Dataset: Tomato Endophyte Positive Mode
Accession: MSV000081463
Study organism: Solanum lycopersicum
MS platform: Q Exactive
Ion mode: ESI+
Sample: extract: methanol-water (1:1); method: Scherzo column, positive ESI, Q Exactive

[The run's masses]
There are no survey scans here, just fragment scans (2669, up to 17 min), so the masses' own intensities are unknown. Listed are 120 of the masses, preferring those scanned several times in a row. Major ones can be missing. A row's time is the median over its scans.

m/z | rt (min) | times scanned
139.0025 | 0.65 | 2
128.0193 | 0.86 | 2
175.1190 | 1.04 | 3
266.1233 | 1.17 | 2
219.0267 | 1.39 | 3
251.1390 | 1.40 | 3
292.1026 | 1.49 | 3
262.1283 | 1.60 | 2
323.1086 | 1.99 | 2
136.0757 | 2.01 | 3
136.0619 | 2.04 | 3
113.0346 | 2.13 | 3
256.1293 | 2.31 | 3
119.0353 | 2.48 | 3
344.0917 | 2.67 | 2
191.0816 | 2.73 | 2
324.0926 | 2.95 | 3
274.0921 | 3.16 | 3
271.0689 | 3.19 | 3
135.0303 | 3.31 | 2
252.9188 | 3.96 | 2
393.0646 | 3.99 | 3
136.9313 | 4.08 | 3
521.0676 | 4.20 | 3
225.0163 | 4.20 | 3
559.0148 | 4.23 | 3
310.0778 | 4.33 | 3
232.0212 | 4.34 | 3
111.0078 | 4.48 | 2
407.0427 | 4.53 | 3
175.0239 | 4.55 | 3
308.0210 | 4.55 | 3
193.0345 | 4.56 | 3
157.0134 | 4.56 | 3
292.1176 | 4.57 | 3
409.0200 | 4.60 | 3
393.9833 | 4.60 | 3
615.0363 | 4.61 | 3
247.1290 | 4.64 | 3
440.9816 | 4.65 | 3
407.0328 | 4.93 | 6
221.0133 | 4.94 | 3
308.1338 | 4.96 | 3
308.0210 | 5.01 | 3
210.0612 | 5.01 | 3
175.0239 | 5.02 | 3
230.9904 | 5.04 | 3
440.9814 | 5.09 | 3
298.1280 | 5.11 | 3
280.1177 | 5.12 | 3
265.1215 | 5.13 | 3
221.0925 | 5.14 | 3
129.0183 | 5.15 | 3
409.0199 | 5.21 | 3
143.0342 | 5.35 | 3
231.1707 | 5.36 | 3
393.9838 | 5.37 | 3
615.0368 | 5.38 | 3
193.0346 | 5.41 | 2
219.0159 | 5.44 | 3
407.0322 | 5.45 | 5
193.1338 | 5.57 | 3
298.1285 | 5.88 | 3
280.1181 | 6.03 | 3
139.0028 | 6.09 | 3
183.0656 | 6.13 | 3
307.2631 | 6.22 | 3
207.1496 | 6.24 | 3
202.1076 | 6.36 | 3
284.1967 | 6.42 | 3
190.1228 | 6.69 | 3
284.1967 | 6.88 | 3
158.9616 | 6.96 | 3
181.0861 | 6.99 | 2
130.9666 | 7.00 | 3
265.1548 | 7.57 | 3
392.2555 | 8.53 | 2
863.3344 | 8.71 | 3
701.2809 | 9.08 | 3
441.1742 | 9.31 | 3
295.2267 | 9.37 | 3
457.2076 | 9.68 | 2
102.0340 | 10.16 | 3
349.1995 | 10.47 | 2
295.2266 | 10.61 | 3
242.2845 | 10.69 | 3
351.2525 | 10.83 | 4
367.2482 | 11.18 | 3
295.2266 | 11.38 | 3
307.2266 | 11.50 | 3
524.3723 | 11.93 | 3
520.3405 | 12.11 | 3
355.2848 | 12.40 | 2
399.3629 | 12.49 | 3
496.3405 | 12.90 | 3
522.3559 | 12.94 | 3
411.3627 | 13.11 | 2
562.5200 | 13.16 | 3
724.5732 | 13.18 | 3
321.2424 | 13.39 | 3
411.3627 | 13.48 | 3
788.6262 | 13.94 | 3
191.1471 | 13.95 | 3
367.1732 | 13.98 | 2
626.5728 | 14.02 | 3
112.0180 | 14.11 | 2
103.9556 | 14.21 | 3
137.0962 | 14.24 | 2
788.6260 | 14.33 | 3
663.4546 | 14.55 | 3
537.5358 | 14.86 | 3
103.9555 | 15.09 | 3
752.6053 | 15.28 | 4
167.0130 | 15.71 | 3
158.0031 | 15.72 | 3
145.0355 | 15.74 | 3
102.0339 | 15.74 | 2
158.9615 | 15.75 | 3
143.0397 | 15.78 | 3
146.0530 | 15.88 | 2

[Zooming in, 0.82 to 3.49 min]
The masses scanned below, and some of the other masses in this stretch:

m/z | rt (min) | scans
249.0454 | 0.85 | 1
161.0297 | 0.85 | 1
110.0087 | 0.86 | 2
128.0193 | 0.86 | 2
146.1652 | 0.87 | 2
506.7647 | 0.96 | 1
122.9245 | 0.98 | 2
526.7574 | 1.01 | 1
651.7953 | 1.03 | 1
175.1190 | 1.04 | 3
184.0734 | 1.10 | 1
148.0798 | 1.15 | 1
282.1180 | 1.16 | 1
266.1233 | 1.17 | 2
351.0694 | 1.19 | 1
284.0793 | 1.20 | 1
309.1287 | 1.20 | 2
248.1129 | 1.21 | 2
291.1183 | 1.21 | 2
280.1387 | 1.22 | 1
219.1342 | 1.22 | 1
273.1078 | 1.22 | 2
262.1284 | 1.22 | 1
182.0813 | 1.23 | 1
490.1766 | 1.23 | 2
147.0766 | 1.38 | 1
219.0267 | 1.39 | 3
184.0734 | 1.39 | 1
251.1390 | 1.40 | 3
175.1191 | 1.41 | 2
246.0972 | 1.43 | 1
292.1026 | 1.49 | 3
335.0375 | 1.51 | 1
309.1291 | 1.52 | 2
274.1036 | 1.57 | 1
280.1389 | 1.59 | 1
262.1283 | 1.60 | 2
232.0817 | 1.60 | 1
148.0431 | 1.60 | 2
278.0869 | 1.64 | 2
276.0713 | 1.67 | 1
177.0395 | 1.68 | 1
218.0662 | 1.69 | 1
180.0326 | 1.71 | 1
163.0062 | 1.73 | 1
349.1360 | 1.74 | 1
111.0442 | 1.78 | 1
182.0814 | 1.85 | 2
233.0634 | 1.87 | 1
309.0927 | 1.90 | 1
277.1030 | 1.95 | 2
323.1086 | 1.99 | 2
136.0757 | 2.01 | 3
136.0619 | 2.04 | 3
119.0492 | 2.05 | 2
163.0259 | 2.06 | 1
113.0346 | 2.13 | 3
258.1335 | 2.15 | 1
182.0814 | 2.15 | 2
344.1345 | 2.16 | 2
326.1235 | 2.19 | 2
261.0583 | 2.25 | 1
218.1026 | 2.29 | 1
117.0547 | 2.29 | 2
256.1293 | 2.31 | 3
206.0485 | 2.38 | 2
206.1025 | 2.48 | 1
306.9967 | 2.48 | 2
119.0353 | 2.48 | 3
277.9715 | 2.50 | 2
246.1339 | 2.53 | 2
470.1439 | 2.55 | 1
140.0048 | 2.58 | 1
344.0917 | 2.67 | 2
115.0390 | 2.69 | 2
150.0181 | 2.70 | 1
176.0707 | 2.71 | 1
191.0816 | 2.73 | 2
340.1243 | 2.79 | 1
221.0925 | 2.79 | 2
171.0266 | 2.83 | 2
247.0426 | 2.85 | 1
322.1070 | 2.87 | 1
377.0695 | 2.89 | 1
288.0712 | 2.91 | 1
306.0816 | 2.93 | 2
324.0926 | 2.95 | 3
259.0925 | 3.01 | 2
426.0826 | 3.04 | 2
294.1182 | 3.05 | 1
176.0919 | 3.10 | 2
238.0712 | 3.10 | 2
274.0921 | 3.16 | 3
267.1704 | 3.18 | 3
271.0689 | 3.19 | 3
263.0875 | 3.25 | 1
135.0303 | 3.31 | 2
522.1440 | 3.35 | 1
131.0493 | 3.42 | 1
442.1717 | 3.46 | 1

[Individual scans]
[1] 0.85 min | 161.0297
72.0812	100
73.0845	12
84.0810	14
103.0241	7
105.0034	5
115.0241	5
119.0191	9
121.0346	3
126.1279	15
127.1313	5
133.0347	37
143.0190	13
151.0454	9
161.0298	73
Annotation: Mass differences fit H2O to 143.0190, CO to 133.0347.

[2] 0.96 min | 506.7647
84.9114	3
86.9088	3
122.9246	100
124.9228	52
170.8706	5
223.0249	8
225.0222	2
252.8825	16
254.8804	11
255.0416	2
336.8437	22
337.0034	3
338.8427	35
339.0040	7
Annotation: Likely inorganic or metal-containing ion. Confidence 0.65.

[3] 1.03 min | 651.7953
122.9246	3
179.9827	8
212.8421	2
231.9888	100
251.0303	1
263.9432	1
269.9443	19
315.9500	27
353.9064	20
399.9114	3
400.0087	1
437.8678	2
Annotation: Likely inorganic or metal-containing ion. Confidence 0.80.

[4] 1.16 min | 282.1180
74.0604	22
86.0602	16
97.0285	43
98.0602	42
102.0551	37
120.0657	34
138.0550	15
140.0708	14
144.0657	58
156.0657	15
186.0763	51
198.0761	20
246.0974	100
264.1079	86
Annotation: Likely formula C10H19NO8 ([M+H]+, ion C10H20NO8+). Confidence 1.00.
Candidates for C10H19NO8 [M+H]+, with the chance of each:
- CC(O)C(NCC1(O)OCC(O)C(O)C1O)C(=O)O (9%)
- CC(O)C(NCC(=O)C(O)C(O)C(O)CO)C(=O)O (6%)
- CC(O)C(NC(C=O)C(O)C(O)C(O)CO)C(=O)O (in silico) (6%)
- N-(1-Deoxy-1-fructosyl)threonine, CC(O)C(NCC1(O)OC(CO)C(O)C1O)C(=O)O (4%)
- something else (75%)
Annotated peaks:
- m/z 74.0604 C3H8NO+
- m/z 86.0602 C4H8NO+
- m/z 97.0285 C5H5O2+
- m/z 98.0602 C5H8NO+
- m/z 102.0551 C4H8NO2+
- m/z 120.0657 C4H10NO3+
- m/z 138.0550 C7H8NO2+
- m/z 140.0708 C7H10NO2+
- m/z 144.0657 C6H10NO3+
- m/z 156.0657 C7H10NO3+
- m/z 186.0763 C8H12NO4+
- m/z 198.0761 C9H12NO4+
- m/z 246.0974 C10H16NO6+ (loss of 2 H2O)
- m/z 264.1079 C10H18NO7+ (loss of H2O)

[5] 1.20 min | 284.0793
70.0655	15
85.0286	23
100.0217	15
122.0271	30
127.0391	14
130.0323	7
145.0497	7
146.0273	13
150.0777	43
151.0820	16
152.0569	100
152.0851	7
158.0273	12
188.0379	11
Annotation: Mass differences fit C6H10O5 to 122.0271. Fragments with one fitting formula: 127.0391 C6H7O3+, 85.0286 C4H5O2+, 70.0655 C4H8N+. Often a marker: 70.0655 (proline immonium); isomers are possible.

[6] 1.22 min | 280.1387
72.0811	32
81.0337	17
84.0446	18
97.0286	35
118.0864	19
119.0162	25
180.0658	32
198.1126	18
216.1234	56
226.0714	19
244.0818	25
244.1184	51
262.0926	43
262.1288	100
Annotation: Likely formula C11H21NO7 ([M+H]+, ion C11H22NO7+). Confidence 0.99. Class: Carboxylic acids and derivatives.
Candidates for C11H21NO7 [M+H]+, with the chance of each:
- CC(C)C(NCC(=O)C(O)C(O)C(O)CO)C(=O)O (9%)
- N-(1-Deoxy-1-fructosyl)valine, CC(C)C(NCC1(O)OC(CO)C(O)C1O)C(=O)O (9%)
- N-(1-deoxy-fructopyranos-1-yl)-valine betaine, CC(C)C(NCC1(O)OCC(O)C(O)C1O)C(=O)O (6%)
- CC(C)C(NC(C=O)C(O)C(O)C(O)CO)C(=O)O (4%)
- something else (72%)
Annotated peaks:
- m/z 72.0811 C4H10N+
- m/z 81.0337 C5H5O+
- m/z 84.0446 C4H6NO+
- m/z 97.0286 C5H5O2+
- m/z 118.0864 C5H12NO2+
- m/z 180.0658 C9H10NO3+
- m/z 198.1126 C10H16NO3+
- m/z 216.1234 C10H18NO4+ (loss of CH2O2 + H2O)
- m/z 244.1184 C11H18NO5+ (loss of 2 H2O)
- m/z 262.1288 C11H20NO6+ (loss of H2O)

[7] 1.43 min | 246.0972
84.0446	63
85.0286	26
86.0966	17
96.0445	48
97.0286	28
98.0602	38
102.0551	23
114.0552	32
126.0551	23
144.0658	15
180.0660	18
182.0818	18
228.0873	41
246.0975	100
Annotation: Composition C10H16NO6+; not identified further. Confidence 0.99.
Annotated peaks:
- m/z 84.0446 C4H6NO+
- m/z 85.0286 C4H5O2+
- m/z 86.0966 C5H12N+
- m/z 96.0445 C5H6NO+
- m/z 97.0286 C5H5O2+
- m/z 98.0602 C5H8NO+
- m/z 102.0551 C4H8NO2+
- m/z 114.0552 C5H8NO2+
- m/z 126.0551 C6H8NO2+
- m/z 144.0658 C6H10NO3+
- m/z 180.0660 C9H10NO3+
- m/z 182.0818 C9H12NO3+ (loss of CH2O2 + H2O)
- m/z 228.0873 C10H14NO5+ (loss of H2O)
- m/z 246.0975 C10H16NO6+ (precursor)

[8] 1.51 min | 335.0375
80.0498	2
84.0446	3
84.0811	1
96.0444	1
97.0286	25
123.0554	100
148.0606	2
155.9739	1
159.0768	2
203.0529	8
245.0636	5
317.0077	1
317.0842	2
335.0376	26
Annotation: Fragments with one fitting formula: 123.0554 C6H7N2O+, 97.0286 C5H5O2+.

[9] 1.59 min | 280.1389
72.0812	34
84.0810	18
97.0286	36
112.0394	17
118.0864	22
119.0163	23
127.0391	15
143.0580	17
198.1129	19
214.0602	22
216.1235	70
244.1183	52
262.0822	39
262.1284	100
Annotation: Likely formula C11H21NO7 ([M+H]+, ion C11H22NO7+). Confidence 0.94. Class: Carboxylic acids and derivatives.
Annotated peaks:
- m/z 72.0812 C4H10N+
- m/z 84.0810 C5H10N+
- m/z 97.0286 C5H5O2+
- m/z 112.0394 C5H6NO2+
- m/z 118.0864 C5H12NO2+
- m/z 127.0391 C6H7O3+
- m/z 198.1129 C10H16NO3+
- m/z 216.1235 C10H18NO4+ (loss of CH2O2 + H2O)
- m/z 244.1183 C11H18NO5+ (loss of 2 H2O)
- m/z 262.1284 C11H20NO6+ (loss of H2O)

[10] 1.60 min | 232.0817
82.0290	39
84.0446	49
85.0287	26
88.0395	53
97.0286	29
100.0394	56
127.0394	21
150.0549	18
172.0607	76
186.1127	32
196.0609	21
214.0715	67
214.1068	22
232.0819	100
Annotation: Composition C9H14NO6+; not identified further. Confidence 0.99.
Annotated peaks:
- m/z 82.0290 C4H4NO+
- m/z 84.0446 C4H6NO+
- m/z 85.0287 C4H5O2+
- m/z 88.0395 C3H6NO2+
- m/z 97.0286 C5H5O2+
- m/z 100.0394 C4H6NO2+
- m/z 127.0394 C6H7O3+
- m/z 150.0549 C8H8NO2+
- m/z 172.0607 C7H10NO4+ (loss of C2H4O2)
- m/z 196.0609 C9H10NO4+ (loss of 2 H2O)
- m/z 214.0715 C9H12NO5+ (loss of H2O)
- m/z 232.0819 C9H14NO6+ (precursor)

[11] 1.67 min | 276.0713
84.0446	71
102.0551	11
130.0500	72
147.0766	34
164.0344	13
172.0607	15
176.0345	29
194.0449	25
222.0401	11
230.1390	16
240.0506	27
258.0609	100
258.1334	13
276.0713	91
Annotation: Ion formula probably C10H14NO8+. Confidence 0.78. Class: Carboxylic acids and derivatives.
Annotated peaks:
- m/z 84.0446 C4H6NO+
- m/z 102.0551 C4H8NO2+
- m/z 130.0500 C5H8NO3+
- m/z 164.0344 C8H6NO3+
- m/z 172.0607 C7H10NO4+
- m/z 176.0345 C9H6NO3+
- m/z 194.0449 C9H8NO4+
- m/z 222.0401 C10H8NO5+ (loss of 3 H2O)
- m/z 240.0506 C10H10NO6+ (loss of 2 H2O)
- m/z 258.0609 C10H12NO7+ (loss of H2O)
- m/z 276.0713 C10H14NO8+ (precursor)

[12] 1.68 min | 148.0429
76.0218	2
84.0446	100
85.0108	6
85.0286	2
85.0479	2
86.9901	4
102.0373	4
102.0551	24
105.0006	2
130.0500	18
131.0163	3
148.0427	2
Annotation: Composition C5H10NO2S+; not identified further. Confidence 0.98. Class: Carboxylic acids and derivatives.
Annotated peaks:
- m/z 84.0446 C4H6NO+ (loss of CH4OS)
- m/z 85.0108 C4H5S+ (loss of CH5NO2)
- m/z 102.0551 C4H8NO2+ (loss of CH2S)
- m/z 148.0427 C5H10NO2S+ (precursor)

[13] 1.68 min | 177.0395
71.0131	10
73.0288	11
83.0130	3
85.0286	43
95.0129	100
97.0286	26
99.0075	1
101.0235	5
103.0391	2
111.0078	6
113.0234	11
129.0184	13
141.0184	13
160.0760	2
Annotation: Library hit: Ascorbic acid; C6H8O6; [M+H]+; O=C1OC(C(O)CO)C(O)=C1O. The isomer OCC(O)c1oc(O)c(O)c1O fits about as well. Compound class: Organoheterocyclic compounds > Dihydrofurans.
Annotated peaks:
- m/z 71.0131 C3H3O2+
- m/z 73.0288 C3H5O2+
- m/z 83.0130 C4H3O2+ (loss of C2H6O4)
- m/z 85.0286 C4H5O2+ (loss of C2H4O4)
- m/z 95.0129 C5H3O2+
- m/z 97.0286 C5H5O2+ (loss of CH4O4)
- m/z 101.0235 C4H5O3+ (loss of C2H4O3)
- m/z 111.0078 C5H3O3+
- m/z 113.0234 C5H5O3+ (loss of CH2O2 + H2O)
- m/z 129.0184 C5H5O4+ (loss of CH4O2)
- m/z 141.0184 C6H5O4+ (loss of 2 H2O)

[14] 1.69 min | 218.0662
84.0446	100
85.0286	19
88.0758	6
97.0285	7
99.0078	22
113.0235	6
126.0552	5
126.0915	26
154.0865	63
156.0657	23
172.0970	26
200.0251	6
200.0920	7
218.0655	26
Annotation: Likely formula C8H11NO6 ([M+H]+, ion C8H12NO6+). Confidence 0.77.
Candidates for C8H11NO6 [M+H]+, with the chance of each:
- C#CNC1OC(C(=O)O)C(O)C(O)C1O (in silico) (12%)
- CC1=NC2C(O1)OC(C(=O)O)C(O)C2O (8%)
- something else (80%)
Annotated peaks:
- m/z 84.0446 C4H6NO+
- m/z 85.0286 C4H5O2+
- m/z 88.0758 C4H10NO+
- m/z 97.0285 C5H5O2+
- m/z 99.0078 C4H3O3+
- m/z 113.0235 C5H5O3+
- m/z 126.0552 C6H8NO2+ (loss of C2H4O4)
- m/z 156.0657 C7H10NO3+ (loss of CH2O3)
- m/z 218.0655 C8H12NO6+ (precursor)

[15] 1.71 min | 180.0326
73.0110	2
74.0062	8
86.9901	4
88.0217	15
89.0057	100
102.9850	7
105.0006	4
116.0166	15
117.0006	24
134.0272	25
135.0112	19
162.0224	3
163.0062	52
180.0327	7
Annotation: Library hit: S-carboxymethyl-l-cysteine; C5H9NO4S; [M+H]+; NC(CSCC(=O)O)C(=O)O. Class: Organic acids and derivatives / Carboxylic acids and derivatives.
Annotated peaks:
- m/z 73.0110 C3H5S+
- m/z 74.0062 C2H4NS+
- m/z 86.9901 C3H3OS+ (loss of C2H7NO3)
- m/z 88.0217 C3H6NS+ (loss of C2H4O4)
- m/z 89.0057 C3H5OS+ (loss of C2H5NO3)
- m/z 102.9850 C3H3O2S+ (loss of C2H7NO2)
- m/z 105.0006 C3H5O2S+ (loss of C2H5NO2)
- m/z 116.0166 C4H6NOS+ (loss of CH2O2 + H2O)
- m/z 117.0006 C4H5O2S+ (loss of CH5NO2)
- m/z 134.0272 C4H8NO2S+ (loss of CH2O2)
- m/z 135.0112 C4H7O3S+ (loss of CH3NO)
- m/z 162.0224 C5H8NO3S+ (loss of H2O)
- m/z 163.0062 C5H7O4S+ (loss of NH3)
- m/z 180.0327 C5H10NO4S+ (precursor)

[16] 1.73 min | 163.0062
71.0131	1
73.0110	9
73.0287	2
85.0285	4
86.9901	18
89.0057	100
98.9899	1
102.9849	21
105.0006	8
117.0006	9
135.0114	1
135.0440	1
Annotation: Elutes with scan 15, and the two masses fit one molecule, C5H9NO4S, as [M+H]+ there and [M+H-NH3]+ here. So this ion is probably C5H7O4S+.
Annotated peaks:
- m/z 73.0110 C3H5S+ (loss of C2H2O4)
- m/z 86.9901 C3H3OS+ (loss of C2H4O3)
- m/z 89.0057 C3H5OS+ (loss of C2H2O3)
- m/z 102.9849 C3H3O2S+ (loss of C2H4O2)
- m/z 105.0006 C3H5O2S+ (loss of C2H2O2)
- m/z 117.0006 C4H5O2S+ (loss of CH2O2)

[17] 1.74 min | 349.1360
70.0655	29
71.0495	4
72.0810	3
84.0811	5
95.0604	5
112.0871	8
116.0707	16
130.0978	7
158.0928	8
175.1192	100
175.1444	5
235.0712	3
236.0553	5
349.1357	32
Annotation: Likely formula C12H20N4O8 ([M+H]+, ion C12H21N4O8+). Confidence 1.00. Class: Carboxylic acids and derivatives.
Candidates for C12H20N4O8 [M+H]+, with the chance of each:
- N=C(N)NCCCC(NC(=O)C(O)(CC(=O)O)CC(=O)O)C(=O)O (18%)
- NC(N)=NCCCC(N)C(=O)OC(=O)CC(O)(CC(=O)O)C(=O)O (4%)
- N2-(2-Carboxymethyl-2-hydroxysuccinoyl)arginine, COC(=O)C(O)(CC(=O)O)C(=O)NC(CCCNC(=N)N)C(=O)O (3%)
- something else (75%)
Annotated peaks:
- m/z 70.0655 C4H8N+
- m/z 84.0811 C5H10N+
- m/z 95.0604 C5H7N2+
- m/z 112.0871 C5H10N3+
- m/z 116.0707 C5H10NO2+
- m/z 130.0978 C5H12N3O+
- m/z 158.0928 C6H12N3O2+
- m/z 175.1192 C6H15N4O2+
- m/z 175.1444 C8H19N2O2+
- m/z 236.0553 C11H10NO5+
- m/z 349.1357 C12H21N4O8+ (precursor)

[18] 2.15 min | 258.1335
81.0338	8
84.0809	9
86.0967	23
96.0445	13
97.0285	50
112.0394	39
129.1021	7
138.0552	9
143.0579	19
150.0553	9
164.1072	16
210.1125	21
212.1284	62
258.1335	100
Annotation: Composition C12H20NO5+; not identified further. Confidence 0.99. Class: Carboxylic acids and derivatives.
Annotated peaks:
- m/z 81.0338 C5H5O+
- m/z 84.0809 C5H10N+
- m/z 86.0967 C5H12N+
- m/z 96.0445 C5H6NO+
- m/z 97.0285 C5H5O2+
- m/z 112.0394 C5H6NO2+
- m/z 138.0552 C7H8NO2+
- m/z 164.1072 C10H14NO+ (loss of C2H6O4)
- m/z 210.1125 C11H16NO3+ (loss of CH4O2)
- m/z 212.1284 C11H18NO3+ (loss of CH2O2)
- m/z 258.1335 C12H20NO5+ (precursor)

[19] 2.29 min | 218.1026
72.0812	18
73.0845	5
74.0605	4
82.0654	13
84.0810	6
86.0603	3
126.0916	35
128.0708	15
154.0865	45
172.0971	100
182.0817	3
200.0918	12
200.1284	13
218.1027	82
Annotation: Level 3: related to the [M+H]+ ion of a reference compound, CC(NC(C(=O)O)C(C)O)C(=O)O, with +C2H2 (+26.0157 Da). That gives C9H15NO5 ([M+H]+). Reads as C2H2 more (two carbons and a double bond). Treat the relationship as a lead only.
Annotated peaks:
- m/z 74.0605 C3H8NO+
- m/z 82.0654 C5H8N+
- m/z 84.0810 C5H10N+
- m/z 126.0916 C7H12NO+ (loss of C2H4O4)
- m/z 128.0708 C6H10NO2+ (loss of C3H6O3)
- m/z 154.0865 C8H12NO2+ (loss of CH2O2 + H2O)
- m/z 172.0971 C8H14NO3+ (loss of CH2O2)
- m/z 182.0817 C9H12NO3+ (loss of 2 H2O)
- m/z 200.0918 C9H14NO4+ (loss of H2O)
- m/z 218.1027 C9H16NO5+ (precursor)

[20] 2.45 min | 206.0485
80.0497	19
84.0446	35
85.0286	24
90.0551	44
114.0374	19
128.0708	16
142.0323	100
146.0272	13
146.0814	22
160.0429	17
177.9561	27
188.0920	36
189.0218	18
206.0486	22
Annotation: Likely formula C7H11NO4S ([M+H]+, ion C7H12NO4S+). Confidence 0.86. Class: Carboxylic acids and derivatives.
Candidates for C7H11NO4S [M+H]+, with the chance of each:
- 4-[[(1R)-1-carboxy-2-sulfanylethyl]amino]but-2-enoic acid, O=C(O)C=CCNC(CS)C(=O)O (15%)
- O=C(O)CCC1NC(C(=O)O)CS1 (in silico) (5%)
- something else (80%)
Annotated peaks:
- m/z 80.0497 C5H6N+
- m/z 84.0446 C4H6NO+
- m/z 85.0286 C4H5O2+
- m/z 90.0551 C3H8NO2+
- m/z 114.0374 C5H8NS+ (loss of C2H4O4)
- m/z 128.0708 C6H10NO2+ (loss of CH2O2S)
- m/z 142.0323 C6H8NOS+ (loss of CH2O2 + H2O)
- m/z 146.0272 C5H8NO2S+ (loss of C2H4O2)
- m/z 146.0814 C6H12NO3+ (loss of COS)
- m/z 160.0429 C6H10NO2S+ (loss of CH2O2)
- m/z 189.0218 C7H9O4S+ (loss of NH3)
- m/z 206.0486 C7H12NO4S+ (precursor)

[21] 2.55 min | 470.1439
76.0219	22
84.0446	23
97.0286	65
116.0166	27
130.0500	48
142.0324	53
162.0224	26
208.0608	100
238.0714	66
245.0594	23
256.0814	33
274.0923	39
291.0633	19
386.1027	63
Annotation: Likely formula C16H27N3O11S ([M+H]+, ion C16H28N3O11S+). Confidence 0.90. Class: Carboxylic acids and derivatives.
Candidates for C16H27N3O11S [M+H]+, with the chance of each:
- O=C(O)CNC(=O)C(CS)NC(=O)CCC(NCC(=O)C(O)C(O)C(O)CO)C(=O)O (in silico) (7%)
- O=CC(NC(CCC(=O)NC(CS)C(=O)NCC(=O)O)C(=O)O)C(O)C(O)C(O)CO (in silico) (6%)
- something else (87%)
Annotated peaks:
- m/z 76.0219 C2H6NS+
- m/z 84.0446 C4H6NO+
- m/z 97.0286 C5H5O2+
- m/z 116.0166 C4H6NOS+
- m/z 130.0500 C5H8NO3+
- m/z 142.0324 C6H8NOS+
- m/z 162.0224 C5H8NO3S+
- m/z 208.0608 C10H10NO4+
- m/z 238.0714 C11H12NO5+
- m/z 245.0594 C9H13N2O4S+
- m/z 256.0814 C11H14NO6+
- m/z 274.0923 C11H16NO7+
- m/z 386.1027 C15H20N3O7S+

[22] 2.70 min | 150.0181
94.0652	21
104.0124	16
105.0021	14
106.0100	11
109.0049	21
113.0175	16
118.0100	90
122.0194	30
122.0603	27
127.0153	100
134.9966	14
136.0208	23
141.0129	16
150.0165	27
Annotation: Mass differences fit CH2O2 to 104.0124.

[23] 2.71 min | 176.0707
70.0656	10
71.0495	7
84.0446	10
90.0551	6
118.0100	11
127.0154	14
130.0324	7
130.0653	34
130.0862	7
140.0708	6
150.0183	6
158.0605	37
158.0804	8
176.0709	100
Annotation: Likely formula C10H9NO2 ([M+H]+, ion C10H10NO2+). Confidence 0.86.
Annotated peaks:
- m/z 71.0495 C4H7O+
- m/z 84.0446 C4H6NO+ (loss of C6H4O)
- m/z 130.0653 C9H8N+ (loss of CH2O2)
- m/z 158.0605 C10H8NO+ (loss of H2O)
- m/z 176.0709 C10H10NO2+ (precursor)

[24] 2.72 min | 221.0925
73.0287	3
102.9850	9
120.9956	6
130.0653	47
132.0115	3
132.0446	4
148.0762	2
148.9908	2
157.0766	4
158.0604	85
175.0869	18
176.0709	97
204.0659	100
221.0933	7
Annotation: Tentatively Oxindolylalanine, NC(CC1C(=O)Nc2ccccc21)C(=O)O (C11H12N2O3, [M+H]+). Confidence 0.60.
Candidates for C11H12N2O3 [M+H]+, with the chance of each:
- Oxindolylalanine, NC(CC1C(=O)Nc2ccccc21)C(=O)O (60%)
- 2-amino-3-(5-hydroxy-1H-indol-4-yl)propanoic acid, NC(Cc1c(O)ccc2[nH]ccc12)C(=O)O (4%)
- 3-(4-oxo-2,3-dihydro-1H-quinazolin-2-yl)propanoic acid, O=C(O)CCC1NC(=O)c2ccccc2N1 (3%)
- something else (33%)
Annotated peaks:
- m/z 130.0653 C9H8N+ (loss of C2H5NO3)
- m/z 157.0766 C10H9N2+ (loss of CH2O2 + H2O)
- m/z 158.0604 C10H8NO+ (loss of CH5NO2)
- m/z 175.0869 C10H11N2O+ (loss of CH2O2)
- m/z 176.0709 C10H10NO2+ (loss of CH3NO)
- m/z 204.0659 C11H10NO3+ (loss of NH3)
- m/z 221.0933 C11H13N2O3+ (precursor)

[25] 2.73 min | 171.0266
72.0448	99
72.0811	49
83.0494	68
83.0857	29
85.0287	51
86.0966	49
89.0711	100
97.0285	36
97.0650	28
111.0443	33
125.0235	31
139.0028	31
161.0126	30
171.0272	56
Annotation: Fragments with one fitting formula: 85.0287 C4H5O2+.

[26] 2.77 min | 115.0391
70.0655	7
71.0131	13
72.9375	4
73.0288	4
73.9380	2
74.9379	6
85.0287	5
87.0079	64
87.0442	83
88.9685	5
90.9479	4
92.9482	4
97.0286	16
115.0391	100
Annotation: Likely formula C5H6O3 ([M+H]+, ion C5H7O3+). Confidence 0.87.
Candidates for C5H6O3 [M+H]+, with the chance of each:
- 2,3-dihydro-1,4-dioxepin-5-one, O=C1C=COCCO1 (10%)
- 2H-pyran-4,5-diol, OC1=CCOC=C1O (3%)
- something else (87%)
Annotated peaks:
- m/z 71.0131 C3H3O2+ (loss of C2H4O)
- m/z 73.0288 C3H5O2+ (loss of C2H2O)
- m/z 85.0287 C4H5O2+ (loss of CH2O)
- m/z 87.0079 C3H3O3+ (loss of C2H4)
- m/z 87.0442 C4H7O2+ (loss of CO)
- m/z 97.0286 C5H5O2+ (loss of H2O)
- m/z 115.0391 C5H7O3+ (precursor)

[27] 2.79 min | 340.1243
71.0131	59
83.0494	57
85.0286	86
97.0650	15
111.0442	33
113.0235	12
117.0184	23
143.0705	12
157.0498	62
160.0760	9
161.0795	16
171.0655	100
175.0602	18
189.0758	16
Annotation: Likely formula C12H18O10 ([M+NH4]+, ion C12H22NO10+). Confidence 0.76.
Candidates for C12H18O10 [M+NH4]+, with the chance of each:
- Lepidimoic acid, CC1OC(O)C(OC2OC(C(=O)O)=CC(O)C2O)C(O)C1O (17%)
- CC(O)C(O)C(O)C(C=O)OC1OC(C(=O)O)=CC(O)C1O (3%)
- something else (80%)
Annotated peaks:
- m/z 71.0131 C3H3O2+
- m/z 83.0494 C5H7O+
- m/z 85.0286 C4H5O2+
- m/z 97.0650 C6H9O+
- m/z 111.0442 C6H7O2+
- m/z 113.0235 C5H5O3+
- m/z 117.0184 C4H5O4+
- m/z 143.0705 C7H11O3+
- m/z 157.0498 C7H9O4+
- m/z 160.0760 C10H10NO+
- m/z 171.0655 C8H11O4+
- m/z 175.0602 C7H11O5+
- m/z 189.0758 C8H13O5+

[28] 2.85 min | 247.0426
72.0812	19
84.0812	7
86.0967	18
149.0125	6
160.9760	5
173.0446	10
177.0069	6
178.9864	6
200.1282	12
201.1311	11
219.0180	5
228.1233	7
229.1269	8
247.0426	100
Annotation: Unknown.

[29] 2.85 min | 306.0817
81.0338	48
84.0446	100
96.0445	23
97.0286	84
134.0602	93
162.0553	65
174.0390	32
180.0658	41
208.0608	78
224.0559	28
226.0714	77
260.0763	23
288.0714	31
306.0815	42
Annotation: Likely calcium adduct ion: CaC5H20N3O9+. Confidence 0.52.

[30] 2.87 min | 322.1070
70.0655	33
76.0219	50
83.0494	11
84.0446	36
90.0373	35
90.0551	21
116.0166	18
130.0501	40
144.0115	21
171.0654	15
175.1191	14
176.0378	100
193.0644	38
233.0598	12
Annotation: Likely formula C11H19N3O6S ([M+H]+, ion C11H20N3O6S+). Confidence 1.00. Class: Carboxylic acids and derivatives.
Candidates for C11H19N3O6S [M+H]+, with the chance of each:
- COC(=O)CNC(=O)C(CS)NC(=O)CCC(N)C(=O)O (44%)
- something else (56%)
Annotated peaks:
- m/z 70.0655 C4H8N+
- m/z 76.0219 C2H6NS+
- m/z 83.0494 C5H7O+
- m/z 84.0446 C4H6NO+
- m/z 90.0373 C3H8NS+
- m/z 90.0551 C3H8NO2+
- m/z 116.0166 C4H6NOS+
- m/z 130.0501 C5H8NO3+
- m/z 144.0115 C5H6NO2S+
- m/z 171.0654 C8H11O4+
- m/z 176.0378 C6H10NO3S+
- m/z 193.0644 C6H13N2O3S+
- m/z 233.0598 C8H13N2O4S+ (loss of C3H7NO2)

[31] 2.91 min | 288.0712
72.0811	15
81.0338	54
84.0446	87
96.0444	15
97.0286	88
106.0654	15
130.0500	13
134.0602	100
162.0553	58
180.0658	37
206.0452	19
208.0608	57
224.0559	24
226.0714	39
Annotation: Formula only (level 4): ion C11H14NO8+; adduct uncertain.
Annotated peaks:
- m/z 72.0811 C4H10N+
- m/z 81.0338 C5H5O+
- m/z 84.0446 C4H6NO+
- m/z 96.0444 C5H6NO+
- m/z 97.0286 C5H5O2+
- m/z 106.0654 C7H8N+
- m/z 130.0500 C5H8NO3+
- m/z 134.0602 C8H8NO+
- m/z 162.0553 C9H8NO2+
- m/z 180.0658 C9H10NO3+
- m/z 206.0452 C10H8NO4+
- m/z 208.0608 C10H10NO4+ (loss of CH4O4)
- m/z 224.0559 C10H10NO5+ (loss of CH2O2 + H2O)
- m/z 226.0714 C10H12NO5+ (loss of CH2O3)

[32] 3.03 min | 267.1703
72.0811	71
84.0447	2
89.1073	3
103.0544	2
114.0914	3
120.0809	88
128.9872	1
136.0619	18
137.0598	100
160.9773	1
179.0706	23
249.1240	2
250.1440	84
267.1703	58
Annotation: Tentatively COc1cc(CCC(=O)NCCCCN)ccc1O or a related isomer (C14H22N2O3, [M+H]+). Confidence 0.52. Class: Phenols.
Candidates for C14H22N2O3 [M+H]+, with the chance of each:
- COc1cc(CCC(=O)NCCCCN)ccc1O (44%)
- something else (56%)
Annotated peaks:
- m/z 72.0811 C4H10N+
- m/z 120.0809 C8H10N+
- m/z 137.0598 C8H9O2+
- m/z 179.0706 C10H11O3+ (loss of C4H12N2)
- m/z 250.1440 C14H20NO3+ (loss of NH3)
- m/z 267.1703 C14H23N2O3+ (precursor)

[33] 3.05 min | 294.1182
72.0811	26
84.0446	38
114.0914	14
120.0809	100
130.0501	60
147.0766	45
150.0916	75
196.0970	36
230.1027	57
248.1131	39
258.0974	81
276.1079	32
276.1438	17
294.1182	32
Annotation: Likely formula C11H19NO8 ([M+H]+, ion C11H20NO8+). Confidence 0.89. Class: Carboxylic acids and derivatives.
Candidates for C11H19NO8 [M+H]+, with the chance of each:
- CC(C)C(NC(=O)C1OC(O)C(O)C(O)C1O)C(=O)O (in silico) (12%)
- CC(C)C(NC(=O)C(O)C(O)C(O)C(O)C=O)C(=O)O (in silico) (4%)
- something else (84%)
Annotated peaks:
- m/z 72.0811 C4H10N+
- m/z 84.0446 C4H6NO+
- m/z 114.0914 C6H12NO+
- m/z 120.0809 C8H10N+
- m/z 130.0501 C5H8NO3+
- m/z 150.0916 C9H12NO+
- m/z 196.0970 C10H14NO3+
- m/z 230.1027 C10H16NO5+ (loss of CH2O2 + H2O)
- m/z 248.1131 C10H18NO6+ (loss of CH2O2)
- m/z 258.0974 C11H16NO6+ (loss of 2 H2O)
- m/z 276.1079 C11H18NO7+ (loss of H2O)
- m/z 294.1182 C11H20NO8+ (precursor)

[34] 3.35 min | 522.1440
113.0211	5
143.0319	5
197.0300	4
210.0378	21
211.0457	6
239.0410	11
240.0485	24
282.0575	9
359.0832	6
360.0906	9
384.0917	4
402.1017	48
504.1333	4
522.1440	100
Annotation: Mass differences fit C6H10O5 to 360.0906. Candidate ion formulas, none certain: C18H29NNaO15+, score 0.30.

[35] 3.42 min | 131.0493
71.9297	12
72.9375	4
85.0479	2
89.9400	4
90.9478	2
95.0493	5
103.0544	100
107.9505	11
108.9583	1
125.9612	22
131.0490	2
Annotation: Composition C9H7O+; not identified further. Confidence 1.00.
Annotated peaks:
- m/z 103.0544 C8H7+ (loss of CO)
- m/z 131.0490 C9H7O+ (precursor)

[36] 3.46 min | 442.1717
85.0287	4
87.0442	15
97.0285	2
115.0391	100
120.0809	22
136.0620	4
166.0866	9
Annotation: Likely formula C20H27NO10 ([M+H]+, ion C20H28NO10+). Confidence 0.93. Class: Carboxylic acids and derivatives.
Candidates, with the chance of each:
- O=C(CCCC(=O)OC1OC(CO)C(O)C(O)C1O)NC(Cc1ccccc1)C(=O)O as [M+H]+ (in silico) (9%)
- C=C(C(=O)OCC1OC(OC(=O)C=Cc2ccccc2)C(O)C(O)C1O)C(O)CO as [M+NH4]+ (5%)
- COC(=O)CCC(=O)NC(Cc1ccccc1)C(=O)OC1OC(CO)C(O)C(O)C1O as [M+H]+ (in silico) (3%)
- something else (83%)
Annotated peaks:
- m/z 87.0442 C4H7O2+
- m/z 115.0391 C5H7O3+
- m/z 120.0809 C8H10N+
- m/z 166.0866 C9H12NO2+

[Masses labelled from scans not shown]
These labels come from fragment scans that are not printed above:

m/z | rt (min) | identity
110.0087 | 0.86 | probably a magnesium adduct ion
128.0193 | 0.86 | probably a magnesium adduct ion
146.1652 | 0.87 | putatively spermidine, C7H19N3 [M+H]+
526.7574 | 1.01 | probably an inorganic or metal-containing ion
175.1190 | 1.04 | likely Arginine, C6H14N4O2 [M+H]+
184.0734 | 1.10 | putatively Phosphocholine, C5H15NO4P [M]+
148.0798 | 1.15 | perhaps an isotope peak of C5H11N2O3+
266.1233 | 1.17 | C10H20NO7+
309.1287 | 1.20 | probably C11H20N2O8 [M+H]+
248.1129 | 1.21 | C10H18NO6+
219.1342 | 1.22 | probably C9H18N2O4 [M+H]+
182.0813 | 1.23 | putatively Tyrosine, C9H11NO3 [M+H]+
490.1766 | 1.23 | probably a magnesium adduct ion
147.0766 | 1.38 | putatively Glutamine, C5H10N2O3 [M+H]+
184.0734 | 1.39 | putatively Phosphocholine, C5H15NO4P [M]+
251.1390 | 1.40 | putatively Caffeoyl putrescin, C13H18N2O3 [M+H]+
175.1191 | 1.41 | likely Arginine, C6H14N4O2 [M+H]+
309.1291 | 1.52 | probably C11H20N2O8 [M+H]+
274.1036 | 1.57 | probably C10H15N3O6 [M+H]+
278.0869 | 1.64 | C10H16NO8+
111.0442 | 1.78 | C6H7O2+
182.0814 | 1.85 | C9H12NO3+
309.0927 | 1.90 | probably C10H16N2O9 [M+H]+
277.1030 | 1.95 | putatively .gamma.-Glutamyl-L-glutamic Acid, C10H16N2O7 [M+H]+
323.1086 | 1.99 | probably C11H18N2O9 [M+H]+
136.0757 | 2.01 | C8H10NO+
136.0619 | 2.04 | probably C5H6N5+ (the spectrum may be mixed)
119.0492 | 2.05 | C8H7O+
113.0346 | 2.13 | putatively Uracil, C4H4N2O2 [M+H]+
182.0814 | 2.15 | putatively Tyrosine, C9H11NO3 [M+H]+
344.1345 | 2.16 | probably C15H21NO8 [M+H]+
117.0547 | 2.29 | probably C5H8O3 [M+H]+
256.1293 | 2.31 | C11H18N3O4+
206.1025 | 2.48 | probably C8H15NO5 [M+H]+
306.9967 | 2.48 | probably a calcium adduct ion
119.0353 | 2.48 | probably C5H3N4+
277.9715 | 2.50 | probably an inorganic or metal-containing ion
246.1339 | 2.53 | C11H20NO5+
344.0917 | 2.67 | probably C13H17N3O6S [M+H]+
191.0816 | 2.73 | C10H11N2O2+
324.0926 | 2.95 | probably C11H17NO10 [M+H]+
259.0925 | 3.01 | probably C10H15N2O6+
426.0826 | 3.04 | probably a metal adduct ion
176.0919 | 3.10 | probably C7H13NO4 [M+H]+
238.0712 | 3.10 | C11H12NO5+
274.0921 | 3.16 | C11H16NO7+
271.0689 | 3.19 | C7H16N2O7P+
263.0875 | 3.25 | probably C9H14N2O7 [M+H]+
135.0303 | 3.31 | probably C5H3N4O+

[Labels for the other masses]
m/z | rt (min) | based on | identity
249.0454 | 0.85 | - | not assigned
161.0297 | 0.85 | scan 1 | not assigned
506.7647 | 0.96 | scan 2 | probably an inorganic or metal-containing ion
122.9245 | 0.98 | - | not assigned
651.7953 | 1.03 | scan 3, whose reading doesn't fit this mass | not assigned
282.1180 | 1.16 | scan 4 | probably C10H19NO8 [M+H]+
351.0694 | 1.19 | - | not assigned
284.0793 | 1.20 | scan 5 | not assigned
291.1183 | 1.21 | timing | probably [M+H-H2O]+ of the molecule that gives 309.1287 (C11H20N2O8)
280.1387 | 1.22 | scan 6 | probably C11H21NO7 [M+H]+
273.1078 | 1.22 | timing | probably [M+H-2H2O]+ of the molecule that gives 309.1287 (C11H20N2O8)
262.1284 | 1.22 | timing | probably [M+H-H2O]+ of the molecule that gives 280.1387 (C11H21NO7)
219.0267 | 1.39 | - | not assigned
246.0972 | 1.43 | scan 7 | C10H16NO6+
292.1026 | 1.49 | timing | probably [M+H-NH3]+ of the molecule that gives 309.1291 (C11H20N2O8)
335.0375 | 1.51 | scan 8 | not assigned
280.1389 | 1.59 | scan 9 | probably C11H21NO7 [M+H]+
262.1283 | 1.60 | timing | probably [M+H-H2O]+ of the molecule that gives 280.1389 (C11H21NO7)
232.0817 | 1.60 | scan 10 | C9H14NO6+
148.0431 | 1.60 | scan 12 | C5H10NO2S+
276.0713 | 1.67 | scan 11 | tentatively C10H14NO8+
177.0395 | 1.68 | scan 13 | putatively Ascorbic acid or an isomer, C6H8O6 [M+H]+
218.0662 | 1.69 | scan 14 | probably C8H11NO6 [M+H]+
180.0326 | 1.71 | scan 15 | putatively S-carboxymethyl-l-cysteine, C5H9NO4S [M+H]+
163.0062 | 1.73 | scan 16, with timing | probably [M+H-NH3]+ of the molecule that gives 180.0326 (putatively S-carboxymethyl-l-cysteine)
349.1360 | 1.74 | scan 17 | probably C12H20N4O8 [M+H]+
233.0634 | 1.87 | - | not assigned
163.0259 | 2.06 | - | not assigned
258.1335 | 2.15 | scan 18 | C12H20NO5+
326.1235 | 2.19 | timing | probably [M+H-H2O]+ of the molecule that gives 344.1345 (C15H21NO8)
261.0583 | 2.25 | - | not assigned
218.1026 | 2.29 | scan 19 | probably C9H15NO5 [M+H]+
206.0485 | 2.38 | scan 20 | probably C7H11NO4S [M+H]+
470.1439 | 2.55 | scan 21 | probably C16H27N3O11S [M+H]+
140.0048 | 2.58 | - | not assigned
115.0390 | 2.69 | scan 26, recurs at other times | probably C5H6O3 [M+H]+ (perhaps background, or a peak's tail)
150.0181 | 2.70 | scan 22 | not assigned
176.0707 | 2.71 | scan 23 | probably C10H9NO2 [M+H]+
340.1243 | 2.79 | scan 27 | probably C12H18O10 [M+NH4]+
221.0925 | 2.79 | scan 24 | tentatively Oxindolylalanine, C11H12N2O3 [M+H]+
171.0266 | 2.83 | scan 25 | not assigned
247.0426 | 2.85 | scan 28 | not assigned
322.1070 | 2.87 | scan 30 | probably C11H19N3O6S [M+H]+
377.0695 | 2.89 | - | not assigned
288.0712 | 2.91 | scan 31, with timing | probably [M+H-2H2O]+ of the molecule that gives 324.0926 (C11H17NO10)
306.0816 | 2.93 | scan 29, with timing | probably [M+H-H2O]+ of the molecule that gives 324.0926 (C11H17NO10)
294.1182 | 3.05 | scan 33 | probably C11H19NO8 [M+H]+
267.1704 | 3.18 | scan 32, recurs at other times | tentatively COc1cc(CCC(=O)NCCCCN)ccc1O or an isomer, C14H22N2O3 [M+H]+ (perhaps background, or a peak's tail)
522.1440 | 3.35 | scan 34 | not assigned
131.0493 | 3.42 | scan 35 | C9H7O+
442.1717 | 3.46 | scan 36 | probably C20H27NO10 [M+H]+

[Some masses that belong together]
- At 1.20 min, 3 masses probably come from one molecule, C11H20N2O8: 309.1287 [M+H]+, 291.1183 [M+H-H2O]+ and 273.1078 [M+H-2H2O]+.
- At 1.22 min, 2 masses probably come from one molecule, C11H21NO7: 280.1387 [M+H]+ and 262.1284 [M+H-H2O]+.
- At 1.52 min, 2 masses probably come from one molecule, C11H20N2O8: 309.1291 [M+H]+ and 292.1026 [M+H-NH3]+.
- At 1.59 min, 2 masses probably come from one molecule, C11H21NO7: 280.1389 [M+H]+ and 262.1283 [M+H-H2O]+.
- At 1.71 min, 2 masses probably come from one molecule, putatively S-carboxymethyl-l-cysteine (C5H9NO4S): 180.0326 [M+H]+ and 163.0062 [M+H-NH3]+.
- At 2.16 min, 2 masses probably come from one molecule, C15H21NO8: 344.1345 [M+H]+ and 326.1235 [M+H-H2O]+.
- At 2.95 min, 3 masses probably come from one molecule, C11H17NO10: 324.0926 [M+H]+, 306.0816 [M+H-H2O]+ and 288.0712 [M+H-2H2O]+.